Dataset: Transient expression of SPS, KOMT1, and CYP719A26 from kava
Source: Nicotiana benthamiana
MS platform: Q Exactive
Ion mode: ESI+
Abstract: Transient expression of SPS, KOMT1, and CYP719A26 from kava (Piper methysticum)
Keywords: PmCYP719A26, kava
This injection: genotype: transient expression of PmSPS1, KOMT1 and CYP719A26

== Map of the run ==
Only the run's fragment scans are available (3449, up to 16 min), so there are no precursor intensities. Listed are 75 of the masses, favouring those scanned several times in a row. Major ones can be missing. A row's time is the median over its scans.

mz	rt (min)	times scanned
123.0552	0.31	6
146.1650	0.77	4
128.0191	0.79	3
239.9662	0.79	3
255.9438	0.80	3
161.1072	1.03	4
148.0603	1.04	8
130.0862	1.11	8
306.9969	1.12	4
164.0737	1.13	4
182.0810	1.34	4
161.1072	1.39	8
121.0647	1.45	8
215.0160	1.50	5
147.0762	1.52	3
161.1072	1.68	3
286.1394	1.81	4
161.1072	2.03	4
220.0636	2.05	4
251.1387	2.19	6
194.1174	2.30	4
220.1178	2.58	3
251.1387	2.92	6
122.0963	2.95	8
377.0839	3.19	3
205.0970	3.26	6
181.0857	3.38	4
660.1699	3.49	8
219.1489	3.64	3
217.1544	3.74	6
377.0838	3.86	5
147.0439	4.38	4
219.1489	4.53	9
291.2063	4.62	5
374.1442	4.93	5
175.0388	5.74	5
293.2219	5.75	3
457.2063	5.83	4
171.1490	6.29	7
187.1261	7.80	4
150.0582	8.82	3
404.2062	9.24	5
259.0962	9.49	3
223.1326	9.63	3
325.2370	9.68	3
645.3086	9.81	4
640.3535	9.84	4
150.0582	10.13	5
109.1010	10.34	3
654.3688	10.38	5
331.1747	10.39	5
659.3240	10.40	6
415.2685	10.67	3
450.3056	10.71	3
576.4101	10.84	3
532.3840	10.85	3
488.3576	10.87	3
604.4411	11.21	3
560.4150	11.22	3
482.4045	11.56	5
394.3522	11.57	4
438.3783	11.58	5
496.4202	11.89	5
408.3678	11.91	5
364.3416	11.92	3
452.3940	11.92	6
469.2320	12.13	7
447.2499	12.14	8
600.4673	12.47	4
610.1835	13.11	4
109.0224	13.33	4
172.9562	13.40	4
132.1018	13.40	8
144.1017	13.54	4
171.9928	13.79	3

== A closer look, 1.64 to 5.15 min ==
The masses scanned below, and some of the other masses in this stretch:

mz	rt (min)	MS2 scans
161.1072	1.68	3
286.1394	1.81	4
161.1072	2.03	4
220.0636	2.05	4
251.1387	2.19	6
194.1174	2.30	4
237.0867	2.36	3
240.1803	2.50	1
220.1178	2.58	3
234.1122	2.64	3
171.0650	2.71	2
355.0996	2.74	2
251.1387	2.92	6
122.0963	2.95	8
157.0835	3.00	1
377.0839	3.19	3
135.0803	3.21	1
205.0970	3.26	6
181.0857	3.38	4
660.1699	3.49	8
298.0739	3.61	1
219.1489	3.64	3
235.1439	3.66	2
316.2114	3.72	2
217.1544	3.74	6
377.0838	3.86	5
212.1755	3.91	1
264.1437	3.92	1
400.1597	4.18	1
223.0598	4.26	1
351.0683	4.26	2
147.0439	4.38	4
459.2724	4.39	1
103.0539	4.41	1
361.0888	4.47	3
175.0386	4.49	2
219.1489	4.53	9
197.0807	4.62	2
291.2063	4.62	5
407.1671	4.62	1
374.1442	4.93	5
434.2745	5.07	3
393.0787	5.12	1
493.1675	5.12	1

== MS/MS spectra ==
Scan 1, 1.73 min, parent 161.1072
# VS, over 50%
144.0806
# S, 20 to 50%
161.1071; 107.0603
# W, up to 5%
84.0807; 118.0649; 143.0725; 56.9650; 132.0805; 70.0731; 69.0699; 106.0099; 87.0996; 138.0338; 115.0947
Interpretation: Likely Anatabine, C1=CCC(c2cccnc2)NC1 (C10H12N2, [M+H]+).
Fragment ions: 107.0603: C6H7N2+ (C4H6 lost); 144.0806: C10H10N+ (NH3 lost); 161.1071: C10H13N2+ (precursor)
Chance of each structure for C10H12N2 [M+H]+: Anatabine, C1=CCC(c2cccnc2)NC1, p=90%; not listed, p=10%

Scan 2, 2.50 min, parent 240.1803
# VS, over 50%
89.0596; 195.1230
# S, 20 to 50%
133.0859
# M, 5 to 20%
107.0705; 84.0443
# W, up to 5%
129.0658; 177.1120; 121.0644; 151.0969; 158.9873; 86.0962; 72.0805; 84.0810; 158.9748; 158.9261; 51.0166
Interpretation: Likely 3,6,9,12-Tetraoxatetradecan-1-ol, CCOCCOCCOCCOCCO (C10H22O5, [M+NH4]+). Class: Organooxygen compounds.
Fragment ions: 89.0596: C4H9O2+; 107.0705: C4H11O3+ (piece *OCCOCCO); 177.1120: C8H17O4+; 195.1230: C8H19O5+ (C2H7N lost)
Chance of each structure for C10H22O5 [M+NH4]+: 3,6,9,12-Tetraoxatetradecan-1-ol, CCOCCOCCOCCOCCO, p=71%; not listed, p=29%

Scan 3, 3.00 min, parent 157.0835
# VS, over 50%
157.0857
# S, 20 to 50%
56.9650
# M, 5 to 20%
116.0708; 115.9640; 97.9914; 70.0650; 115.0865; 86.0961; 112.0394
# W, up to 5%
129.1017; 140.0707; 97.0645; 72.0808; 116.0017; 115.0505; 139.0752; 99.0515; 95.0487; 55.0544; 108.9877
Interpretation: Small ions: 116.0708 C5H10NO2+, 115.0865 C5H11N2O+, 115.0505 C4H7N2O2+, 112.0394 C5H6NO2+.

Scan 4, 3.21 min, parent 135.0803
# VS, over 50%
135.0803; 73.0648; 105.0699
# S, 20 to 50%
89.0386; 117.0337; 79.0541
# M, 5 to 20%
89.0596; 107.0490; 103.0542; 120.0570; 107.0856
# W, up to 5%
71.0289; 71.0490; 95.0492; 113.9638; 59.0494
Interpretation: Best ion formula, uncertain: C9H11O+. This spectrum alone may not be enough to confirm it.
Fragment ions: 79.0541: C6H7+ (C3H4O lost); 89.0386: C7H5+ (C2H6O lost); 103.0542: C8H7+ (CH4O lost); 105.0699: C8H9+ (CH2O lost); 107.0490: C7H7O+ (C2H4 lost); 107.0856: C8H11+ (CO lost); 120.0570: C8H8O+•; 135.0803: C9H11O+ (precursor)

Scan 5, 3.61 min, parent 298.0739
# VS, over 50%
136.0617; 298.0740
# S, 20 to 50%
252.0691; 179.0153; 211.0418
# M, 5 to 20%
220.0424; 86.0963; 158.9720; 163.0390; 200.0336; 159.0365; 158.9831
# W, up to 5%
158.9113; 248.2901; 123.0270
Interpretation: Best ion formula, uncertain: C13H16NO5S+.
Fragment ions: 86.0963: C5H12N+; 123.0270: C7H7S+ (C6H9NO5 lost); 163.0390: C9H7O3+ (C4H9NO2S lost); 179.0153: C9H7O2S+ (C4H9NO3 lost); 200.0336: C11H6NO3+; 211.0418: C10H11O3S+ (C3H5NO2 lost); 220.0424: C11H10NO2S+ (C2H6O3 lost); 252.0691: C12H14NO3S+ (CH2O2 lost); 298.0740: C13H16NO5S+ (precursor)

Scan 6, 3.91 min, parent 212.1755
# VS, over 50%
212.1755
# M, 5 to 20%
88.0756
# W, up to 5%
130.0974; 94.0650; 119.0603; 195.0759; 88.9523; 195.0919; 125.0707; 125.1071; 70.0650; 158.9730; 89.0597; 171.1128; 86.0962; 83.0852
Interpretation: Best ion formula, uncertain: C11H22N3O+. This ion alone may not settle the call.
Fragment ions: 88.0756: C4H10NO+ (C7H12N2 lost); 94.0650: C6H8N+ (C5H14N2O lost); 125.0707: C6H9N2O+ (C5H13N lost); 125.1071: C7H13N2+ (C4H9NO lost); 130.0974: C5H12N3O+ (C6H10 lost); 212.1755: C11H22N3O+ (precursor)

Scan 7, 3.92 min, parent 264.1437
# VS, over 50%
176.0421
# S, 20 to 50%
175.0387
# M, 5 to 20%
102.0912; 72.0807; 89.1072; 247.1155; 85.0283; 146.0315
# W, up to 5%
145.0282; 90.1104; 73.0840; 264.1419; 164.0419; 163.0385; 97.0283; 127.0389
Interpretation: The ion is C11H22NO6+. A better scan would help confirm this. Much of the strong signal is not assigned to this ion.

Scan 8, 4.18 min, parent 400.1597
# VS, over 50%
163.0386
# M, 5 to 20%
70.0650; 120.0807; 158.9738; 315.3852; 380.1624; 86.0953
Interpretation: Best ion formula, uncertain: C18H26NO9+.
Fragment ions: 163.0386: C9H7O3+
Chance of each structure for C18H22O9 [M+NH4]+: Ethyl chlorogenate, CCOC(=O)C1(O)CC(O)C(O)C(OC(=O)C=Cc2ccc(O)c(O)c2)C1, p=17%; not listed, p=83%

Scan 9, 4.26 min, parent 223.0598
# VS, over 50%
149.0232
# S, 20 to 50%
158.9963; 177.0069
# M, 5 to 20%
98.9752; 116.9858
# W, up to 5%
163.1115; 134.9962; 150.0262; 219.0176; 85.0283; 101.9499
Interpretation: Best ion formula, uncertain: C11H11O5+.
Fragment ions: 149.0232: C8H5O3+ (C3H6O2 lost)
Chance of each structure for C11H10O5 [M+H]+: methyl 3-(1,3-benzodioxol-5-yl)-3-oxopropanoate, COC(=O)CC(=O)c1ccc2c(c1)OCO2, p=9%; ethyl 2-(1,3-benzodioxol-5-yl)-2-oxoacetate, CCOC(=O)C(=O)c1ccc2c(c1)OCO2, p=4%; not listed, p=87%

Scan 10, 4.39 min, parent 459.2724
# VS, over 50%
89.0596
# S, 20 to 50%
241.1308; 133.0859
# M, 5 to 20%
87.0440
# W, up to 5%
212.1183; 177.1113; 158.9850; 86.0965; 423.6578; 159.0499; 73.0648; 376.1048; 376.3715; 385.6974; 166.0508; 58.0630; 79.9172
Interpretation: Tentatively Cinnamoyl putrescin, NCCCCNC(=O)C=Cc1ccccc1 (C13H18N2O, [2M+Na]+). Class: Cinnamic acids and derivatives. This ion alone may not settle the call.
Fragment ions: 87.0440: C4H7O2+; 241.1308: C13H18N2NaO+

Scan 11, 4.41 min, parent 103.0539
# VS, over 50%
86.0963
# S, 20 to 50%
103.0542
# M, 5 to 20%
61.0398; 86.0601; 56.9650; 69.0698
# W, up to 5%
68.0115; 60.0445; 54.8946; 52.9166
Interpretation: No annotation.

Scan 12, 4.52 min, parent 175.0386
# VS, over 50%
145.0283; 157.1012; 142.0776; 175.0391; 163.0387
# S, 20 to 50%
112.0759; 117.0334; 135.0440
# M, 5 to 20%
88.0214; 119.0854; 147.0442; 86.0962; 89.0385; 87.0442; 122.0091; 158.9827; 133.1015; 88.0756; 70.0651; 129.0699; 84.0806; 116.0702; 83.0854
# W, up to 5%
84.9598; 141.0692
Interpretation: The ion is C10H7O3+.

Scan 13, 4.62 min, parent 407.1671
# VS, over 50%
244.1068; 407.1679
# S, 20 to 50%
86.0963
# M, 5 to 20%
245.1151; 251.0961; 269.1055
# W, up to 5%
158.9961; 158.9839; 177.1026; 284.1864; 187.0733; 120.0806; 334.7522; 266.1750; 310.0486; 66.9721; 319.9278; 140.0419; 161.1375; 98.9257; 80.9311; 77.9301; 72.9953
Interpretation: Losses from the precursor: C6H10O5 to 245.1151. Small ions: 86.0963 C5H12N+. Possible markers: 86.0963 (leucine or isoleucine immonium).

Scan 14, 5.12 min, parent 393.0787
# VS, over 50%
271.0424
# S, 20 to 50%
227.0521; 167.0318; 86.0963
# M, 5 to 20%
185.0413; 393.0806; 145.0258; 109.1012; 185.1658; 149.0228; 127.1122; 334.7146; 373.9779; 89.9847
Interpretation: Small ions: 149.0228 C8H5O3+, 109.1012 C8H13+, 86.0963 C5H12N+. Possible markers: 86.0963 (leucine or isoleucine immonium).

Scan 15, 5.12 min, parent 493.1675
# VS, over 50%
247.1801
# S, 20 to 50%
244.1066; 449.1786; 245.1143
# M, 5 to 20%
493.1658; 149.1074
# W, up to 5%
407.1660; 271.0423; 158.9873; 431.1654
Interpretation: The ion is C22H30NaO11+. A better scan would help confirm this. Much of the strong signal is not assigned to this ion.

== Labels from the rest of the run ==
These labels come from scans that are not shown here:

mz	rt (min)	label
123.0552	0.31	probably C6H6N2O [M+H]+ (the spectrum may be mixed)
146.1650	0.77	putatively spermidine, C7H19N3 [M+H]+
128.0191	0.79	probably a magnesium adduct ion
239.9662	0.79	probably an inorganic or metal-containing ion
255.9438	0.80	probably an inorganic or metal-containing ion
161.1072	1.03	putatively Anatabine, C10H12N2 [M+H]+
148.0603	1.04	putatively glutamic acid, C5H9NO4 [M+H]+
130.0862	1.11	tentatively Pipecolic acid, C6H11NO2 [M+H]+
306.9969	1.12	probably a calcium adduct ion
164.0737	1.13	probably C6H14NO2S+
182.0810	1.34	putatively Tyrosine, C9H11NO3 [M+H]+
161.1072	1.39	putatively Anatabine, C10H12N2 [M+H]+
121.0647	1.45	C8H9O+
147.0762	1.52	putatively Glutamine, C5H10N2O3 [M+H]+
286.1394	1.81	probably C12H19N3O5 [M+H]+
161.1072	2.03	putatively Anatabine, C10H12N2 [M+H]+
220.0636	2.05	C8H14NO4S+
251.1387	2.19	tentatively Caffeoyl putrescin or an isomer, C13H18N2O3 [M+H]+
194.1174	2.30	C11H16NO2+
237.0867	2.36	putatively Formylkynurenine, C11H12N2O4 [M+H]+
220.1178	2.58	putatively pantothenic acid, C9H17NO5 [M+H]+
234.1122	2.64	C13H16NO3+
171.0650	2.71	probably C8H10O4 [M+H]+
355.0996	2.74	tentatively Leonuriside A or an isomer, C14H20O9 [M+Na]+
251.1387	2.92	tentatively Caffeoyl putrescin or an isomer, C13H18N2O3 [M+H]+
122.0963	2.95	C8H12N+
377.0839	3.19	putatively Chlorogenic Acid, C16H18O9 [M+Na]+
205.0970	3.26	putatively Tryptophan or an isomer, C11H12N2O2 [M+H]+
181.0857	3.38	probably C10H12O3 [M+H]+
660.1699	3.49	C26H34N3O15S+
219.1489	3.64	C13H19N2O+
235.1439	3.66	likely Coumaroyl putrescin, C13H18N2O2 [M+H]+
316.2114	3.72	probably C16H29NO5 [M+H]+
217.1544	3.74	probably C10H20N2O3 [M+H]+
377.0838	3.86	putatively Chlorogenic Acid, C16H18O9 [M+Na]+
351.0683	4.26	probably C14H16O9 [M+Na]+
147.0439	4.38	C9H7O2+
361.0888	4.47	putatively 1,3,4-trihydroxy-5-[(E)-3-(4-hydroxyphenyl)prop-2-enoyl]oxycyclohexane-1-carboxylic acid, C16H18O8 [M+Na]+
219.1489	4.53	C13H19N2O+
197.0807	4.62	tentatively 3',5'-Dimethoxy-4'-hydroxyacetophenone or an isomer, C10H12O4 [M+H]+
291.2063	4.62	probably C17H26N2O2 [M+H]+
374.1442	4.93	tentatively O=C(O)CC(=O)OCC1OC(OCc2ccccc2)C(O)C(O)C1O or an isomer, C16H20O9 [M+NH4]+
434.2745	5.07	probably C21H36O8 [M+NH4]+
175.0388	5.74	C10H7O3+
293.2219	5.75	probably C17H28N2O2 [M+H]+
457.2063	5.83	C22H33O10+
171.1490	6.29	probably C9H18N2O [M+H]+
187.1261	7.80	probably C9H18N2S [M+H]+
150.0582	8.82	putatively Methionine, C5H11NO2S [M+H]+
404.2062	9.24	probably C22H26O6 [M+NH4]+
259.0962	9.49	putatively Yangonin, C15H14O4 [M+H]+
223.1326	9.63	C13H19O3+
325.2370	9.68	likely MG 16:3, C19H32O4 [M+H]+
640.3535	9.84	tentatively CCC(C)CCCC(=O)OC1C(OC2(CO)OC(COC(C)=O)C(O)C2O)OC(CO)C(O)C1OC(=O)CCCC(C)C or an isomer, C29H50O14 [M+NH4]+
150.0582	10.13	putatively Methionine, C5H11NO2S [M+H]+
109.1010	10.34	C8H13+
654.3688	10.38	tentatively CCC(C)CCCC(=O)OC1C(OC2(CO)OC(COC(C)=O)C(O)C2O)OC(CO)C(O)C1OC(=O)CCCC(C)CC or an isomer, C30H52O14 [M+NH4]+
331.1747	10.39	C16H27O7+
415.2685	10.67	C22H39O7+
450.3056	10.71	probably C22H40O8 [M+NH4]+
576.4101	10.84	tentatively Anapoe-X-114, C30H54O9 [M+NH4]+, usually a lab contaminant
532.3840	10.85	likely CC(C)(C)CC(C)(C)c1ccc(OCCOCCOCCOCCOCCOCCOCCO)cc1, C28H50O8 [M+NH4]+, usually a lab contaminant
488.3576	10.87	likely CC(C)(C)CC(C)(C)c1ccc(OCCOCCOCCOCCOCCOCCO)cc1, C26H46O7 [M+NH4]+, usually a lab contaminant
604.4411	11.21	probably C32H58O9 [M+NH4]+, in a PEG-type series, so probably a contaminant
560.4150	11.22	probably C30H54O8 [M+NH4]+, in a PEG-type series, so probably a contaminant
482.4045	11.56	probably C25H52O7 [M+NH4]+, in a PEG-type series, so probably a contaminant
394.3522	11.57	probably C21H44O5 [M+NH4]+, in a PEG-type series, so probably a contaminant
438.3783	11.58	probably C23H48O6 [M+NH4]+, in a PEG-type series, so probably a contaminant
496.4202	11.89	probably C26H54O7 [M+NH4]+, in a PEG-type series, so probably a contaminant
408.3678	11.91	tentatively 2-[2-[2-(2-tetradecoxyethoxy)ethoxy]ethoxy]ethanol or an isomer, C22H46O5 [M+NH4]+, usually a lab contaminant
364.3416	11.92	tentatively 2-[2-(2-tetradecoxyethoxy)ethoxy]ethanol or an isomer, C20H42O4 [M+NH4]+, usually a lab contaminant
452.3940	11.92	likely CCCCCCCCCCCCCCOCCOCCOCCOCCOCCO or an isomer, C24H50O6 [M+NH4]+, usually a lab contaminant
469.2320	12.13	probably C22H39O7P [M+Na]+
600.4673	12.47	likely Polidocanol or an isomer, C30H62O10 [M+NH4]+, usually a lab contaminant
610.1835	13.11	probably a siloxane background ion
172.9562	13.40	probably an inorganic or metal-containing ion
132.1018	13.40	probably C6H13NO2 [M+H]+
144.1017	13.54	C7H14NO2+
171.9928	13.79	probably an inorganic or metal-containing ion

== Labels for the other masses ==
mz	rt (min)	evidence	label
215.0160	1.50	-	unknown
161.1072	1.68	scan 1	likely Anatabine, C10H12N2 [M+H]+
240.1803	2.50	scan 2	likely 3,6,9,12-Tetraoxatetradecan-1-ol, C10H22O5 [M+NH4]+, usually a lab contaminant
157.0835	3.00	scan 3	unknown
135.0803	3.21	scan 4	tentatively C9H11O+
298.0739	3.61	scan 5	tentatively C13H16NO5S+
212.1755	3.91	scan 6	tentatively C11H22N3O+
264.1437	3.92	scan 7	probably C11H22NO6+ (the spectrum may be mixed)
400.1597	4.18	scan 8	tentatively C18H26NO9+
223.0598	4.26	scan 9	tentatively C11H11O5+
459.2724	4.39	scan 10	tentatively Cinnamoyl putrescin, C13H18N2O [2M+Na]+
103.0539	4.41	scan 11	unknown
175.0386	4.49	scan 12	probably C10H7O3+
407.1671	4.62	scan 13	unknown
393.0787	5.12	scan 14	unknown
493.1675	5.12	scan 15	probably C22H30NaO11+ (the spectrum may be mixed)
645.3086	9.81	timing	probably [M+Na]+ of the molecule that gives 640.3535 (C29H50O14)
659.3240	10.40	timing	probably [M+Na]+ of the molecule that gives 654.3688 (C30H52O14)
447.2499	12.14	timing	probably [M+H]+ of the molecule that gives 469.2320 (C22H39O7P)
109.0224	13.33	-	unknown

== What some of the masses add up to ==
- At 9.84 min, 2 masses probably come from one molecule, tentatively CCC(C)CCCC(=O)OC1C(OC2(CO)OC(COC(C)=O)C(O)C2O)OC(CO)C(O)C1OC(=O)CCCC(C)C or an isomer (C29H50O14): 640.3535 [M+NH4]+ and 645.3086 [M+Na]+.
- At 10.38 min, 2 masses probably come from one molecule, tentatively CCC(C)CCCC(=O)OC1C(OC2(CO)OC(COC(C)=O)C(O)C2O)OC(CO)C(O)C1OC(=O)CCCC(C)CC or an isomer (C30H52O14): 654.3688 [M+NH4]+ and 659.3240 [M+Na]+.
- At 12.13 min, 2 masses probably come from one molecule, C22H39O7P: 469.2320 [M+Na]+ and 447.2499 [M+H]+.